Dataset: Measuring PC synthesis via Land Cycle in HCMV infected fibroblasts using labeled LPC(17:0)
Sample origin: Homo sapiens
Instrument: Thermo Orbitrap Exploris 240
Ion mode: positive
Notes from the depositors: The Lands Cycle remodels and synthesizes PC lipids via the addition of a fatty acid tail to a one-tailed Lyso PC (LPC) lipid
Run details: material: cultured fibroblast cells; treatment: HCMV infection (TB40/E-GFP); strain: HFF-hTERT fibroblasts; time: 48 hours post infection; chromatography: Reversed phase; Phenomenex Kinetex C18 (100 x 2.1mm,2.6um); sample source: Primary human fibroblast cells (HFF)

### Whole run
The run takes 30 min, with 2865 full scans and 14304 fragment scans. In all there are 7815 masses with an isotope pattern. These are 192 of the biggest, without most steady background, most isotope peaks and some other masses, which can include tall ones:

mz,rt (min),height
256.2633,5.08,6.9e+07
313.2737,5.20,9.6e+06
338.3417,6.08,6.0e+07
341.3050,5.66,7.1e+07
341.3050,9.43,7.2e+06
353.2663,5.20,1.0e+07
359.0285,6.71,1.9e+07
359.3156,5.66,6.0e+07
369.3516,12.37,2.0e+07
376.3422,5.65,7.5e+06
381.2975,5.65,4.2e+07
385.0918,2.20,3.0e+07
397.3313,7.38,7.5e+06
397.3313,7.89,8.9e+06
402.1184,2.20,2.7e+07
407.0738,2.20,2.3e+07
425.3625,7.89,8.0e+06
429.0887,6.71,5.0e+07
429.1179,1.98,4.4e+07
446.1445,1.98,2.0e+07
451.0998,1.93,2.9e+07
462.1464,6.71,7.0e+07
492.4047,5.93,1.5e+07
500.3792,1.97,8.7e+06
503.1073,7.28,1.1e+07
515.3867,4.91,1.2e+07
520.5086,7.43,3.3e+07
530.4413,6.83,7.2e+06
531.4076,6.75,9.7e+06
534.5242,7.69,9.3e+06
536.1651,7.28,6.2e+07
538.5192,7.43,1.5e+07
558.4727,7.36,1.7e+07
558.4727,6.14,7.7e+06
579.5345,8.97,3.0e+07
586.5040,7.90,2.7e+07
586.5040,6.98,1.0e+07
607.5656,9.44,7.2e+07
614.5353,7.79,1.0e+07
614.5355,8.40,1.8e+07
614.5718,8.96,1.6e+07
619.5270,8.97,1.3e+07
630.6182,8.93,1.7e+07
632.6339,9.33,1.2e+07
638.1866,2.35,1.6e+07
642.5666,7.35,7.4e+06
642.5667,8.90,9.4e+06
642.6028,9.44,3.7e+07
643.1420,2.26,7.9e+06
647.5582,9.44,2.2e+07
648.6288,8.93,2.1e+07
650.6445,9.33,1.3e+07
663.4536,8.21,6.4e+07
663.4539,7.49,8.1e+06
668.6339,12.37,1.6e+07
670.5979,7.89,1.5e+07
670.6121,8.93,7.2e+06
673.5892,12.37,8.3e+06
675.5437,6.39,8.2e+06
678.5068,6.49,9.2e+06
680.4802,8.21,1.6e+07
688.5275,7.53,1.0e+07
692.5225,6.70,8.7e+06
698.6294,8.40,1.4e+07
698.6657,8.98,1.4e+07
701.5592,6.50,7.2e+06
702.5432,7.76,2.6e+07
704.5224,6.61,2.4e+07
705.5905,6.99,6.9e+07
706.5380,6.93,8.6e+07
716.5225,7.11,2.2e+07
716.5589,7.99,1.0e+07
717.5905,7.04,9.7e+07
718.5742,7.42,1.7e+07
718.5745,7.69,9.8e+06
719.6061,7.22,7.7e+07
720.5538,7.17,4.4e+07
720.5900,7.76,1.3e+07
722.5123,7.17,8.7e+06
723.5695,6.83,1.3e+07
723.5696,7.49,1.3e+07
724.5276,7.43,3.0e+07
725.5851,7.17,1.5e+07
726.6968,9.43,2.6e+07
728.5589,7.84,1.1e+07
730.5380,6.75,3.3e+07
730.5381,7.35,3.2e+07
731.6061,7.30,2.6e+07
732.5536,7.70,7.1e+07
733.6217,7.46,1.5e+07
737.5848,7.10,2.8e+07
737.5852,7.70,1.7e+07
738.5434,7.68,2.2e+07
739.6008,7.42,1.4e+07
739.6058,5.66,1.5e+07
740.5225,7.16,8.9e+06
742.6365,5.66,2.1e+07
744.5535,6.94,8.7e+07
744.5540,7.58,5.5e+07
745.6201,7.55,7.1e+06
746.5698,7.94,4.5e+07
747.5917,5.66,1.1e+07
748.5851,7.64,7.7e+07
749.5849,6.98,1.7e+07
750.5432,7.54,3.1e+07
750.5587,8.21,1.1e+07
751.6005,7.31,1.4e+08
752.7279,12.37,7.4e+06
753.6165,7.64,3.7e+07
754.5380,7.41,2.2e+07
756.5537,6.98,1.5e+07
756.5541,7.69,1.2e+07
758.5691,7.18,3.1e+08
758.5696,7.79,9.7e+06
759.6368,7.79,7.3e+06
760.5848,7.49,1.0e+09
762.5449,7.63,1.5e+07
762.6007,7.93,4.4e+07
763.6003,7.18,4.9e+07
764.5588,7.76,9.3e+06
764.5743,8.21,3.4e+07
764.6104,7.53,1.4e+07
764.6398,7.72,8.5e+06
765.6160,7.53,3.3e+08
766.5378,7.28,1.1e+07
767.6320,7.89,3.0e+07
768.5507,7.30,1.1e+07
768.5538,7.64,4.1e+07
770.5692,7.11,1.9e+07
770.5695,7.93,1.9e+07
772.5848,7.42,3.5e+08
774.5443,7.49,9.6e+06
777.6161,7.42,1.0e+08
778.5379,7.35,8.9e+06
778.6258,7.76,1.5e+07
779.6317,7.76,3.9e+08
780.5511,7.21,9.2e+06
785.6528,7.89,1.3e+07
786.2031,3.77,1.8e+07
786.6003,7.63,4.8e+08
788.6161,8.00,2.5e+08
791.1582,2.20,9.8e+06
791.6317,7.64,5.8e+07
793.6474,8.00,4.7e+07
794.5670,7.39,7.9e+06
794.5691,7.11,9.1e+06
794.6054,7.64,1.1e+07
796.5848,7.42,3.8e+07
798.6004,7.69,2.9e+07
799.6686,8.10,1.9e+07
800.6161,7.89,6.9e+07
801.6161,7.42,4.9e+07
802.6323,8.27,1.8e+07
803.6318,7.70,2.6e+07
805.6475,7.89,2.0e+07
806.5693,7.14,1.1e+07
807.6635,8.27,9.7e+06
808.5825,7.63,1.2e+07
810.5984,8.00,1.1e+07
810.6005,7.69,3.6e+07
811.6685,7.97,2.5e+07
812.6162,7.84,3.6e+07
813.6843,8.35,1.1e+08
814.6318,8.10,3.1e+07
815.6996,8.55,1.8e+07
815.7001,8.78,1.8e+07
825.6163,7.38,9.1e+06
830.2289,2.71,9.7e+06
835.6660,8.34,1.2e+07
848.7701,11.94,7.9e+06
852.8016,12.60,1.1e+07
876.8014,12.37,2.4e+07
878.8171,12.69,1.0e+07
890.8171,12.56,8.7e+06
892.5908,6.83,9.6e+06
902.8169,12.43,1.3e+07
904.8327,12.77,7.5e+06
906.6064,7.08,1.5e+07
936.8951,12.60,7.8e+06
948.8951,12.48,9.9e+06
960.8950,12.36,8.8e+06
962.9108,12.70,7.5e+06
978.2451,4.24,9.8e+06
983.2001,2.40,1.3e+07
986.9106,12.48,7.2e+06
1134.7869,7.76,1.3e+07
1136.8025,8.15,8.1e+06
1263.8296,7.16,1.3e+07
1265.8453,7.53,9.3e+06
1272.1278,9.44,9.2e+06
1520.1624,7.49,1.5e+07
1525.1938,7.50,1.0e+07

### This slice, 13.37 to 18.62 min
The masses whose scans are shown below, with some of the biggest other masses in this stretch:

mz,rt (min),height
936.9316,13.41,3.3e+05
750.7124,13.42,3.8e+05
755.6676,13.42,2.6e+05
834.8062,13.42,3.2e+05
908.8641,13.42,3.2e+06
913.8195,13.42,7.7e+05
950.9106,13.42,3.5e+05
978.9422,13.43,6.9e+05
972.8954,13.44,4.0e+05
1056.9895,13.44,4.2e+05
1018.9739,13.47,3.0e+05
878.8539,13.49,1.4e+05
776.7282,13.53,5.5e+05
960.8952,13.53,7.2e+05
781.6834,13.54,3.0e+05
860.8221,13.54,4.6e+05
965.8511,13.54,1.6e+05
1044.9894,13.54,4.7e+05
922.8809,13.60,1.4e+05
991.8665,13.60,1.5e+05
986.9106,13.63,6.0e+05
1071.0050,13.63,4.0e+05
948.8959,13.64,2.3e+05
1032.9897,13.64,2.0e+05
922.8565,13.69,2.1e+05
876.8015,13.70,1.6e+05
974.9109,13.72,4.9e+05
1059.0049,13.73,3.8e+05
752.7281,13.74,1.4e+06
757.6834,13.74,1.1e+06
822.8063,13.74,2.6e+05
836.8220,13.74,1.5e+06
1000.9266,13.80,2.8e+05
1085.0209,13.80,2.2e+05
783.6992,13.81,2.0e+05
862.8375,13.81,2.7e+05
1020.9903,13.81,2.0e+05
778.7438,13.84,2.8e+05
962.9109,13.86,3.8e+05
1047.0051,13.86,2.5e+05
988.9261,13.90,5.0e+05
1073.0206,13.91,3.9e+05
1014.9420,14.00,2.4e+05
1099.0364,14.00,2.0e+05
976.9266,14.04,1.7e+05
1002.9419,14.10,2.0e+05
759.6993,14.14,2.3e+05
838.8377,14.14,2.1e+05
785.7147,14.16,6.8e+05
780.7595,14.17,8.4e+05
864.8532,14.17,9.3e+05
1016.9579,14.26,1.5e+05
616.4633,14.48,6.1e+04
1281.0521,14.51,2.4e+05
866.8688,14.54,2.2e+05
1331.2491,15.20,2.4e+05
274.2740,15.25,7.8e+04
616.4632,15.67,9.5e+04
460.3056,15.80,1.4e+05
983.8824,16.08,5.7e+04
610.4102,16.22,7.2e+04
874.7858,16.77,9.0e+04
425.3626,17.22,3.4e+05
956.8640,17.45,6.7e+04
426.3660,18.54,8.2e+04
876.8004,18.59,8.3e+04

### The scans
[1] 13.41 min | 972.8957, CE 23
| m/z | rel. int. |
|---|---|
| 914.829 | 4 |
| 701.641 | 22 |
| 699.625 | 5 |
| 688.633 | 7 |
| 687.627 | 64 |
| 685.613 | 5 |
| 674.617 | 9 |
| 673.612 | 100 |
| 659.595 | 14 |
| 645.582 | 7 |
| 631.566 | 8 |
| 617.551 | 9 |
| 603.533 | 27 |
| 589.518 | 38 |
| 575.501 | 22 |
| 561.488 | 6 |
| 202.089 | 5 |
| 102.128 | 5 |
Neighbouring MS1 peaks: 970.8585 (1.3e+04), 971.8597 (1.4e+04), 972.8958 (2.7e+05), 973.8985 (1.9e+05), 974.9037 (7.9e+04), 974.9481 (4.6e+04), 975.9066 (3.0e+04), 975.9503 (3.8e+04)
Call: [M+NH4]+ of TG 59:3, C62H114O6 (rule-based lipid annotation).
Fragment ions: m/z 102.128 C6H16N+; m/z 561.488 C36H65O4+; m/z 589.518 C38H69O4+; m/z 603.533 C39H71O4+; m/z 617.551 C40H73O4+; m/z 631.566 C41H75O4+; m/z 645.582 C42H77O4+; m/z 673.612 C44H81O4+; m/z 685.613 C45H81O4+; m/z 687.627 C45H83O4+

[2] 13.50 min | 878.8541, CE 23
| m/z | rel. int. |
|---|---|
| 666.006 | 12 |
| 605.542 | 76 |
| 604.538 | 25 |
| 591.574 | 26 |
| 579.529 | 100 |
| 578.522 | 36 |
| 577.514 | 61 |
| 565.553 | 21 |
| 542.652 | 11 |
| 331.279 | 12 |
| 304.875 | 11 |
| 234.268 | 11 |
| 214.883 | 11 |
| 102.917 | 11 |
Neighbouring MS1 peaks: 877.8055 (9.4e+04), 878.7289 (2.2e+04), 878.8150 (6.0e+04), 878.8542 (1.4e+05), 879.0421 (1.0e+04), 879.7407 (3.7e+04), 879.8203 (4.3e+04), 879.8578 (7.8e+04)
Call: Ion formula C56H112NO5+; adduct and structure open. A better scan would help confirm this. Some main peaks are unassigned, so the spectrum may be mixed.

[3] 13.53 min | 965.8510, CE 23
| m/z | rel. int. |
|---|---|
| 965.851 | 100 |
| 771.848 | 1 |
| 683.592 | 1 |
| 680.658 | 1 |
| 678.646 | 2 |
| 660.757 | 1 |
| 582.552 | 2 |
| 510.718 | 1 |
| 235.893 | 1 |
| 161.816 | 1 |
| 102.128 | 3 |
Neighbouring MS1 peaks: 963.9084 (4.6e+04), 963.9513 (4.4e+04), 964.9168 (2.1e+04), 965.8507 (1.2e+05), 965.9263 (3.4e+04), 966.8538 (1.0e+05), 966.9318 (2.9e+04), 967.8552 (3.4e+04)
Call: Ion formula C61H114NaO6+; adduct and structure open. Another ion of the same compound would help confirm this.

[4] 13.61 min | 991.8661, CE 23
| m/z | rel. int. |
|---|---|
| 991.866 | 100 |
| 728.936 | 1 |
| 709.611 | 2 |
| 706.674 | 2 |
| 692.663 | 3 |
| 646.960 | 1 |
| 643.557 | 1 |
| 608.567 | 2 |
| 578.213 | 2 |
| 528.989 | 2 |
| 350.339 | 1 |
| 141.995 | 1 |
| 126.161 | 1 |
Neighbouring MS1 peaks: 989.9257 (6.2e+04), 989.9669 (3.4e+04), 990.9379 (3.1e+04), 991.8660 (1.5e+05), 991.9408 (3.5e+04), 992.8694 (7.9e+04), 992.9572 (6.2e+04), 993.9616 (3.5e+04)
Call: Ion formula C63H116NaO6+; adduct and structure open. Another ion of the same compound would help confirm this.

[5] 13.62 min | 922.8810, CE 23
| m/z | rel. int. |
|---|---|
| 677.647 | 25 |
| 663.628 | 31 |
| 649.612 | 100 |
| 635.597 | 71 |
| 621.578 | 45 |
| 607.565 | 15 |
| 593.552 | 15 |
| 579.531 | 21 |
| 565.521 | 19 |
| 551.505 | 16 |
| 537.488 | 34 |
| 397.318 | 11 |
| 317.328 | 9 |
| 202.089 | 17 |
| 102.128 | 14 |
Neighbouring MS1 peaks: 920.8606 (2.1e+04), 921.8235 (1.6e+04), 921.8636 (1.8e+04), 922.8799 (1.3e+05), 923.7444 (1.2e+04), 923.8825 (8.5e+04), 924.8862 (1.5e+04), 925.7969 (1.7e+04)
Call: Ion formula C58H116NO6+; adduct and structure open. (p = 0.99). Likely class: Glycerolipids.
Fragment ions: m/z 537.488 C34H65O4+; m/z 607.565 C39H75O4+; m/z 635.597 C41H79O4+; m/z 649.612 C42H81O4+; m/z 663.628 C43H83O4+

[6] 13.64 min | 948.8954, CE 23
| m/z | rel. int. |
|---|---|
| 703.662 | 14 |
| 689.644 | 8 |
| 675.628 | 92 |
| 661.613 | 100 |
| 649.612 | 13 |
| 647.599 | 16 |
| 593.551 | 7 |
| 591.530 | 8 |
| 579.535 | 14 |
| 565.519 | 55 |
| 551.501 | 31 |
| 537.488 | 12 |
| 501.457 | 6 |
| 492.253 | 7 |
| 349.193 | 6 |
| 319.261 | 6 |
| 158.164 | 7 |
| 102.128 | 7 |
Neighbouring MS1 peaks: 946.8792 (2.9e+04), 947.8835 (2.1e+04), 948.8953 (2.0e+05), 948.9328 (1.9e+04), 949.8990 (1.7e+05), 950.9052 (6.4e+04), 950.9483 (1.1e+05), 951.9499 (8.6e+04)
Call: Lipid: TG 57:1 (C60H114O6, [M+NH4]+).
Fragment ions: m/z 102.128 C6H16N+; m/z 537.488 C34H65O4+; m/z 565.519 C36H69O4+; m/z 579.535 C37H71O4+; m/z 593.551 C38H73O4+; m/z 647.599 C42H79O4+; m/z 649.612 C42H81O4+; m/z 661.613 C43H81O4+; m/z 675.628 C44H83O4+; m/z 689.644 C45H85O4+; m/z 703.662 C46H87O4+

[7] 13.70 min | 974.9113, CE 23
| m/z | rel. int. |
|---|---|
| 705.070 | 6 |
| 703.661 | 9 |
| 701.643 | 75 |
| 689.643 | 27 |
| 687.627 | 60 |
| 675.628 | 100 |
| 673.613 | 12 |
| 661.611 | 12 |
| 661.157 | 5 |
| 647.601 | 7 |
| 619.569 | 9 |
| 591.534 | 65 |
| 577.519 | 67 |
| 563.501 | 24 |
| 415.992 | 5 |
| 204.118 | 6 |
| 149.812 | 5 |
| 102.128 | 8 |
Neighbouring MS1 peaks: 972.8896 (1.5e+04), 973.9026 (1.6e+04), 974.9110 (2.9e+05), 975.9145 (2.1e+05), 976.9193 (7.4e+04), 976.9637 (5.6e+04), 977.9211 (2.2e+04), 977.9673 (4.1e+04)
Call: Level 3: TG 59:2 | C62H116O6 | [M+NH4]+.
Fragment ions: m/z 102.128 C6H16N+; m/z 577.519 C37H69O4+; m/z 591.534 C38H71O4+; m/z 673.613 C44H81O4+; m/z 675.628 C44H83O4+; m/z 687.627 C45H83O4+; m/z 689.643 C45H85O4+; m/z 701.643 C46H85O4+; m/z 703.661 C46H87O4+

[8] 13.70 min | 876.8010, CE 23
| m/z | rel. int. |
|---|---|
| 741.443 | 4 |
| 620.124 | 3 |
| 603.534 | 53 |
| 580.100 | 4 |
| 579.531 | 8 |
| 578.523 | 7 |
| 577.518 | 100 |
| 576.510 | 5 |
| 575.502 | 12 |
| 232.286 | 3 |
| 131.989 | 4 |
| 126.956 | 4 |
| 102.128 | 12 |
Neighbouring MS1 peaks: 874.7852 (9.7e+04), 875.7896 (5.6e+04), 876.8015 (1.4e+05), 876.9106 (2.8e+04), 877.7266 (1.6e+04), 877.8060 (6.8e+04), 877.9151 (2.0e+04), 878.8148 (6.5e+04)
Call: Ion formula C55H106NO6+; adduct and structure open. (p = 1.00). Likely class: Glycerolipids.
Fragment ions: m/z 575.502 C37H67O4+; m/z 577.518 C37H69O4+; m/z 603.534 C39H71O4+

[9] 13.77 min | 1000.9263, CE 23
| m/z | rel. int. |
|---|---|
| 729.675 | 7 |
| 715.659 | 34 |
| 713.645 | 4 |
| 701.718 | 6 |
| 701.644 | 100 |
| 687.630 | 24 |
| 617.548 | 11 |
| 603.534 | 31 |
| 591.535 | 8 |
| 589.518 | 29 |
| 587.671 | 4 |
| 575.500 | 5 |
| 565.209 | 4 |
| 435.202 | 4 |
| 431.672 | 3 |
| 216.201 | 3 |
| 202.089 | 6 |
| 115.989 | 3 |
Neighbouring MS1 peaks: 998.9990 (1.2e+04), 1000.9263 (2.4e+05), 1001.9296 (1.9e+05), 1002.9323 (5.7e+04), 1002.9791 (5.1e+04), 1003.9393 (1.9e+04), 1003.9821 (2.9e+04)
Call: triacylglycerol; TG 61:3; C64H118O6; [M+NH4]+.
Fragment ions: m/z 589.518 C38H69O4+; m/z 591.535 C38H71O4+; m/z 603.534 C39H71O4+; m/z 617.548 C40H73O4+; m/z 687.630 C45H83O4+; m/z 701.644 C46H85O4+; m/z 701.718 C48H93O2+; m/z 715.659 C47H87O4+; m/z 729.675 C48H89O4+

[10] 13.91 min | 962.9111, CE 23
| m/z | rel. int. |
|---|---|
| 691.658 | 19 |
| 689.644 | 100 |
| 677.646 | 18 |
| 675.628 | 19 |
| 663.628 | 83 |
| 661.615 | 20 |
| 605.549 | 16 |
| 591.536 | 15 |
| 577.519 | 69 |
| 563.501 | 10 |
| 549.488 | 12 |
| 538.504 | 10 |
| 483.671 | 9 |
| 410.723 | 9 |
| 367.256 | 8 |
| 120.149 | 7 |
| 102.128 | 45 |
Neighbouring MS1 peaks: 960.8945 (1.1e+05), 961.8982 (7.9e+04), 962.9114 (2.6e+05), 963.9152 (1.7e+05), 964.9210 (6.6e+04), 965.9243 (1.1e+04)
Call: Ion formula C61H120NO6+; adduct and structure open. (p = 1.00).
Fragment ions: m/z 549.488 C35H65O4+; m/z 577.519 C37H69O4+; m/z 591.536 C38H71O4+; m/z 605.549 C39H73O4+; m/z 663.628 C43H83O4+; m/z 675.628 C44H83O4+; m/z 689.644 C45H85O4+; m/z 691.658 C45H87O4+

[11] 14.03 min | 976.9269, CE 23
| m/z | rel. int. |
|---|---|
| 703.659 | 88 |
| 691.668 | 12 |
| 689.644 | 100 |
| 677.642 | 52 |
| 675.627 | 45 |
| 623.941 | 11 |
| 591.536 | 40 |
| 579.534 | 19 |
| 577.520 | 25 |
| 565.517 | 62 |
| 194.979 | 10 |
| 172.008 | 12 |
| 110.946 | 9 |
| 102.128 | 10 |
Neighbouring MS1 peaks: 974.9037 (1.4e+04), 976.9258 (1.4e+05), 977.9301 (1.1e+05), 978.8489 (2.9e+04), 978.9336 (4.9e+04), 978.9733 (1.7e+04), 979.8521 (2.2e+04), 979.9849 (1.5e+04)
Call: Level 3: TG 59:1 | C62H118O6 | [M+NH4]+.
Fragment ions: m/z 102.128 C6H16N+; m/z 565.517 C36H69O4+; m/z 577.520 C37H69O4+; m/z 579.534 C37H71O4+; m/z 591.536 C38H71O4+; m/z 675.627 C44H83O4+; m/z 677.642 C44H85O4+; m/z 689.644 C45H85O4+; m/z 703.659 C46H87O4+

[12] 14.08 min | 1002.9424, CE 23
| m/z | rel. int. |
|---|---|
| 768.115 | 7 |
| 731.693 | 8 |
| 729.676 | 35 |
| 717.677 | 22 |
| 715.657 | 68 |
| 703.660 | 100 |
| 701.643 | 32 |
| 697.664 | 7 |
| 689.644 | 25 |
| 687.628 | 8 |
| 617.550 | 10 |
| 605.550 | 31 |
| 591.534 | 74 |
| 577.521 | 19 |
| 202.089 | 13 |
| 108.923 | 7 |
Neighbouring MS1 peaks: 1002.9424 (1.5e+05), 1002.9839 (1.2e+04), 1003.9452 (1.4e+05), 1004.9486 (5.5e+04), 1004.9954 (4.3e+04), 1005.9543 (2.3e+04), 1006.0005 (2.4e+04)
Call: [M+NH4]+ of TG 61:2, C64H120O6 (rule-based lipid annotation).
Fragment ions: m/z 591.534 C38H71O4+; m/z 605.550 C39H73O4+; m/z 617.550 C40H73O4+; m/z 687.628 C45H83O4+; m/z 689.644 C45H85O4+; m/z 701.643 C46H85O4+; m/z 703.660 C46H87O4+; m/z 717.677 C47H89O4+; m/z 729.676 C48H89O4+; m/z 731.693 C48H91O4+

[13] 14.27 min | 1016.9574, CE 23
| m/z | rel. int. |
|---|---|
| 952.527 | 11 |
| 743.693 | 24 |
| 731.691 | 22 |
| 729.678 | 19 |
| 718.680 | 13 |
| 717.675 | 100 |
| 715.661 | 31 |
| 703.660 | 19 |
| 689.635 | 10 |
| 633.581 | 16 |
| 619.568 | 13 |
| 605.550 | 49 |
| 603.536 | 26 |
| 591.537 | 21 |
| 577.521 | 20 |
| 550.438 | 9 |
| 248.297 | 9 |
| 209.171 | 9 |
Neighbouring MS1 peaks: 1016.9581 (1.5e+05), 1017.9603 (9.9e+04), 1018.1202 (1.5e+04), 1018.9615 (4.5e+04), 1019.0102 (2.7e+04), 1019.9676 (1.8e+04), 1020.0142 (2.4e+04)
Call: Level 3: TG 62:2 | C65H122O6 | [M+NH4]+. Only the total of carbons and double bonds is known.
Fragment ions: m/z 603.536 C39H71O4+; m/z 605.550 C39H73O4+; m/z 633.581 C41H77O4+; m/z 703.660 C46H87O4+; m/z 715.661 C47H87O4+; m/z 717.675 C47H89O4+; m/z 731.691 C48H91O4+

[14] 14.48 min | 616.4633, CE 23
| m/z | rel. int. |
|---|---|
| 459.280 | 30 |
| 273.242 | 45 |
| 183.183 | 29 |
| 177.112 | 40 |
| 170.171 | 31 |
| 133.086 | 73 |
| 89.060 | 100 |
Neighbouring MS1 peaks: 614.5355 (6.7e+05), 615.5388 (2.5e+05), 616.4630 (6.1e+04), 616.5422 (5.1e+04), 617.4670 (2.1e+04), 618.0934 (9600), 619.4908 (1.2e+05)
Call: [M+NH4]+ of C30H62O11; a weak lead is CCCCCCCCCCOCCOCCOCCOCCOCCOCCOCCOCCOCCOCCO or something close to it. (p = 0.52). Likely class: Organooxygen compounds.
Structure candidates for C30H62O11 [M+NH4]+, most likely first: CCCCCCCCCCOCCOCCOCCOCCOCCOCCOCCOCCOCCOCCO (32%); not listed (68%)
Fragment ions: m/z 89.060 C4H9O2+; m/z 133.086 C6H13O3+; m/z 177.112 C8H17O4+; m/z 273.242 C16H33O3+; m/z 459.280 C20H43O11+

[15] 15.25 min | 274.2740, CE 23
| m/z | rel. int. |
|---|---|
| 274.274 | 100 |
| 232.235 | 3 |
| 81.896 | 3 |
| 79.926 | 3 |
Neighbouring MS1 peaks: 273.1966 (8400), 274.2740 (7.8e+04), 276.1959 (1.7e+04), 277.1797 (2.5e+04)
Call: Best ion formula, uncertain: C16H36NO2+.

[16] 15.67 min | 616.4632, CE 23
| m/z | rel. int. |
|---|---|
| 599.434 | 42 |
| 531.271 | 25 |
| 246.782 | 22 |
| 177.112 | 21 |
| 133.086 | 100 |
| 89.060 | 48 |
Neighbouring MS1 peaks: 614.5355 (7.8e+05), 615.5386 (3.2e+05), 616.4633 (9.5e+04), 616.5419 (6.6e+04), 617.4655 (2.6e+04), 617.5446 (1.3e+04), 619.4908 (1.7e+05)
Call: [M+NH4]+ of C30H62O11; a weak lead is CCCCCCCCCCOCCOCCOCCOCCOCCOCCOCCOCCOCCOCCO or something close to it. (p = 0.52). Likely class: Organooxygen compounds.
Structure candidates for C30H62O11 [M+NH4]+, most likely first: CCCCCCCCCCOCCOCCOCCOCCOCCOCCOCCOCCOCCOCCO (28%); CCCCCCCCCCC(O)COCCOCCOCCOCCOCCOCCOCCOCCOCCO (5%); not listed (67%)
Fragment ions: m/z 89.060 C4H9O2+; m/z 133.086 C6H13O3+; m/z 177.112 C8H17O4+

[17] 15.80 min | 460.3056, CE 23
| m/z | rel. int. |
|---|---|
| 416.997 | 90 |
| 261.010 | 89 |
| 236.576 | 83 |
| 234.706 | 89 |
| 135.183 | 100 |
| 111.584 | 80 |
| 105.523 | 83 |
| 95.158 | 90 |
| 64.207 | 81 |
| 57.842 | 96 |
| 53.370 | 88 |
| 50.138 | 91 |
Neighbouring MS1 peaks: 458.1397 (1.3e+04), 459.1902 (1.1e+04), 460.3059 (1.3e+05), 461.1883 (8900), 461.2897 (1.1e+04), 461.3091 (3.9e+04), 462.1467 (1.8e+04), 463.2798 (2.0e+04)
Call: Best ion formula, uncertain: C27H42NO5+. Another ion of the same compound would help confirm this. Some main peaks are unassigned, so the spectrum may be mixed.

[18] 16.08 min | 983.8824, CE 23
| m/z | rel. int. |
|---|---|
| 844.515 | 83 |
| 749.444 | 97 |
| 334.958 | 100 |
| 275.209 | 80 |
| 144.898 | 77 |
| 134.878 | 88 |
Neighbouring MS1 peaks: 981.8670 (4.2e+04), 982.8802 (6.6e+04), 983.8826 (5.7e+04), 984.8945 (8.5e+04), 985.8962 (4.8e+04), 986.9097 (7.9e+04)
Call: Best ion formula, uncertain: C63H116NO6+. The selected precursor is its M+1 isotope peak.

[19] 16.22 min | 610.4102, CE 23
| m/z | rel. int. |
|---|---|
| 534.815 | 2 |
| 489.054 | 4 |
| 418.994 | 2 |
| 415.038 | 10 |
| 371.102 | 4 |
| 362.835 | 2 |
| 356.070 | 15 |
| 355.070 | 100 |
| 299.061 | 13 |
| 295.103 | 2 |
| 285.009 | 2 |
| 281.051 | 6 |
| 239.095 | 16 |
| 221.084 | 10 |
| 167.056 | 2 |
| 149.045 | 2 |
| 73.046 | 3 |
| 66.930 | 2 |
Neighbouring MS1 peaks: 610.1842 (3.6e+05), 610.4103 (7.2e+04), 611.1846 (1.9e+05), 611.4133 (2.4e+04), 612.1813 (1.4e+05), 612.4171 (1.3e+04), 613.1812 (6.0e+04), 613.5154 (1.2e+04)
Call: Reads as siloxane background ion. (p = 0.95) The spectrum may be mixed.

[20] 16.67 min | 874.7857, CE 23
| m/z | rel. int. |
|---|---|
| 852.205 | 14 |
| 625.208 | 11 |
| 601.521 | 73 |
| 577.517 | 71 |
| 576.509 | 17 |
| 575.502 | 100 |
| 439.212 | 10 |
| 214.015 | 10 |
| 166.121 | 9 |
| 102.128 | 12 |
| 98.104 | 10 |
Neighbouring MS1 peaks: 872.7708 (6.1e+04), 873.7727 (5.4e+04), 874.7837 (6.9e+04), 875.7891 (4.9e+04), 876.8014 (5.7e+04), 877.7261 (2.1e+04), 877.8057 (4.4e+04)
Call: Ion formula C55H104NO6+; adduct and structure open. (p = 1.00). Likely class: Glycerolipids.
Fragment ions: m/z 575.502 C37H67O4+; m/z 601.521 C39H69O4+

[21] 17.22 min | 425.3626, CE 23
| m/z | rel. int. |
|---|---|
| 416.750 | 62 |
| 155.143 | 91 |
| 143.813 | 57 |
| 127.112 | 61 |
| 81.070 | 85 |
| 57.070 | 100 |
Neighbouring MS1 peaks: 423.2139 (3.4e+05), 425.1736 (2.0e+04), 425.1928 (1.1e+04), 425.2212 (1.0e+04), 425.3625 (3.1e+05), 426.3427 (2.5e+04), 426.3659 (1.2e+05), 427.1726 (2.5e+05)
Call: Ion formula C26H49O4+; adduct and structure open. Possibly formed in the source. (p = 0.96).
Fragment ions: m/z 57.070 C4H9+; m/z 81.070 C6H9+; m/z 127.112 C8H15O+; m/z 155.143 C10H19O+

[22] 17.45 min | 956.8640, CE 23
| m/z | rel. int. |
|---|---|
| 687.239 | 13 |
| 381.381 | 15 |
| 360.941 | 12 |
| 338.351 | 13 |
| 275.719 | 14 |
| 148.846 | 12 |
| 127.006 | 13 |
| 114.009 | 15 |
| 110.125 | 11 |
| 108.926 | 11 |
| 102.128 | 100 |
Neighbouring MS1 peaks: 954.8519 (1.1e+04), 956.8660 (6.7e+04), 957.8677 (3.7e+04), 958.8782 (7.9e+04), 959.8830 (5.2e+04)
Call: Best ion formula, uncertain: C61H114NO6+.

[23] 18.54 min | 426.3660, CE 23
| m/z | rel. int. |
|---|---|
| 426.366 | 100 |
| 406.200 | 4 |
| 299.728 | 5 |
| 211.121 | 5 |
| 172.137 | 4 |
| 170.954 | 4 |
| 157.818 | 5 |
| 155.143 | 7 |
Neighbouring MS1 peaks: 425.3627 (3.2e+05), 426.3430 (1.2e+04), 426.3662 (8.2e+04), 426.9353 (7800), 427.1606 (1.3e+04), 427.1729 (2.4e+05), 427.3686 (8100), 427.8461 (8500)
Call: Ion formula C26H49O4+; adduct and structure open. The selected precursor is its M+1 isotope peak.

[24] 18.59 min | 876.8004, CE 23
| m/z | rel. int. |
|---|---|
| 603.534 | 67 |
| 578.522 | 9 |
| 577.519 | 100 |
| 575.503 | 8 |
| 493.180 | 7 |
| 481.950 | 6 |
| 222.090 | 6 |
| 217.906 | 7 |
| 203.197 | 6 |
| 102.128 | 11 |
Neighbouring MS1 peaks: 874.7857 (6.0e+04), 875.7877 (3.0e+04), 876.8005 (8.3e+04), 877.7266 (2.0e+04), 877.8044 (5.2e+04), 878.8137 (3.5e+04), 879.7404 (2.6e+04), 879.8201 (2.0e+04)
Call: Ion formula C55H106NO6+; adduct and structure open. (p = 1.00). Likely class: Glycerolipids.
Fragment ions: m/z 575.503 C37H67O4+; m/z 577.519 C37H69O4+; m/z 603.534 C39H71O4+

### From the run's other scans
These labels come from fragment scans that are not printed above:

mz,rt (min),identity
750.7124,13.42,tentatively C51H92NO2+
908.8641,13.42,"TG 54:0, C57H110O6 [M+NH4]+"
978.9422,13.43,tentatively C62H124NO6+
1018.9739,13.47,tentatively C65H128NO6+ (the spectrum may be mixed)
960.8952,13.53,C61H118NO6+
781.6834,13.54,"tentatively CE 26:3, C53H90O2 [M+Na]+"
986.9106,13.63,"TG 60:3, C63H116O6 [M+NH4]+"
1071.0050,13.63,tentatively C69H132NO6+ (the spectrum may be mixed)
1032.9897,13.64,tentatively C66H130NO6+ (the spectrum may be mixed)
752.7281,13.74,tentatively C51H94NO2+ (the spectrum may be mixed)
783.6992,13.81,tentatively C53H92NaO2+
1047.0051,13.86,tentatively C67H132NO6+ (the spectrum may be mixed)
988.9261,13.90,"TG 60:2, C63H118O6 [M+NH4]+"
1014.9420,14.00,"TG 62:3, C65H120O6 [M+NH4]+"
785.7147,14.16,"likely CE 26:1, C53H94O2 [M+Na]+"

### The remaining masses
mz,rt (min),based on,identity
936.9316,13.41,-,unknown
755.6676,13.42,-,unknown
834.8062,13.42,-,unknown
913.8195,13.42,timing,probably [M+Na]+ of the molecule that gives 908.8641 (TG 54:0)
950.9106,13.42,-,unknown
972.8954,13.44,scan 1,"TG 59:3, C62H114O6 [M+NH4]+"
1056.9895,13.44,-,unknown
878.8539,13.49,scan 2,probably C56H112NO5+ (the spectrum may be mixed)
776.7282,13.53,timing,probably [M+NH4]+ of the molecule that gives 781.6834 (tentatively CE 26:3)
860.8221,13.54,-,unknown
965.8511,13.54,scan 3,probably C61H114NaO6+
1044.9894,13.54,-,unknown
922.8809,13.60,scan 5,C58H116NO6+
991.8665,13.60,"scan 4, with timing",probably [M+Na]+ of the molecule that gives 986.9106 (TG 60:3)
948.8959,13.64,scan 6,"TG 57:1, C60H114O6 [M+NH4]+"
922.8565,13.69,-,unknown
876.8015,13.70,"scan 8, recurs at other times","C55H106NO6+ (perhaps background, or a peak's tail)"
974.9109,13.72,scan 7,"TG 59:2, C62H116O6 [M+NH4]+"
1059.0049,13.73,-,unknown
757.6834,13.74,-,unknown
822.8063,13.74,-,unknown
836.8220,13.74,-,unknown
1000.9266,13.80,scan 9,"TG 61:3, C64H118O6 [M+NH4]+"
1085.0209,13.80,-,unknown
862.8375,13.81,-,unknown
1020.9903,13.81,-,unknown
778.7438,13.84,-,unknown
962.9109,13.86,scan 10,C61H120NO6+
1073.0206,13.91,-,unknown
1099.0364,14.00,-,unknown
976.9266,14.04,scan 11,"TG 59:1, C62H118O6 [M+NH4]+"
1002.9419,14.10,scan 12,"TG 61:2, C64H120O6 [M+NH4]+"
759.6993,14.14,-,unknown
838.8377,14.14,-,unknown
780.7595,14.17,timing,probably [M+NH4]+ of the molecule that gives 785.7147 (likely CE 26:1)
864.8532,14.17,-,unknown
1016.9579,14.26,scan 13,"TG 62:2, C65H122O6 [M+NH4]+"
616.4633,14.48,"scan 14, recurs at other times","tentatively CCCCCCCCCCOCCOCCOCCOCCOCCOCCOCCOCCOCCOCCO or an isomer, C30H62O11 [M+NH4]+, usually a lab contaminant (perhaps background, or a peak's tail)"
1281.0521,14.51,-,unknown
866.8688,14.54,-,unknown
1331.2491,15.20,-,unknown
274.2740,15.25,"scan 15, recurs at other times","tentatively C16H36NO2+ (perhaps background, or a peak's tail)"
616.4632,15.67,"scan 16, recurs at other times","tentatively CCCCCCCCCCOCCOCCOCCOCCOCCOCCOCCOCCOCCOCCO or an isomer, C30H62O11 [M+NH4]+, usually a lab contaminant (perhaps background, or a peak's tail)"
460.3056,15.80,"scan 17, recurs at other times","tentatively C27H42NO5+ (the spectrum may be mixed) (perhaps background, or a peak's tail)"
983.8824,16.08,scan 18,perhaps an isotope peak of C63H116NO6+
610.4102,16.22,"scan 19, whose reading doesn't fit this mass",unknown
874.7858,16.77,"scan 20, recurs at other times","C55H104NO6+ (perhaps background, or a peak's tail)"
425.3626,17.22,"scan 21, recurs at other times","C26H49O4+ (perhaps background, or a peak's tail)"
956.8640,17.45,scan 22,tentatively C61H114NO6+
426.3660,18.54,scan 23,perhaps an isotope peak of C26H49O4+
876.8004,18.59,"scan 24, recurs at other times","C55H106NO6+ (perhaps background, or a peak's tail)"

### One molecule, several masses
- At 13.42 min, 2 masses probably come from one molecule, TG 54:0 (C57H110O6): 908.8641 [M+NH4]+ and 913.8195 [M+Na]+.
- At 13.54 min, 2 masses probably come from one molecule, tentatively CE 26:3 (C53H90O2): 781.6834 [M+Na]+ and 776.7282 [M+NH4]+.
- At 13.63 min, 2 masses probably come from one molecule, TG 60:3 (C63H116O6): 986.9106 [M+NH4]+ and 991.8665 [M+Na]+.
- At 14.16 min, 2 masses probably come from one molecule, likely CE 26:1 (C53H94O2): 785.7147 [M+Na]+ and 780.7595 [M+NH4]+.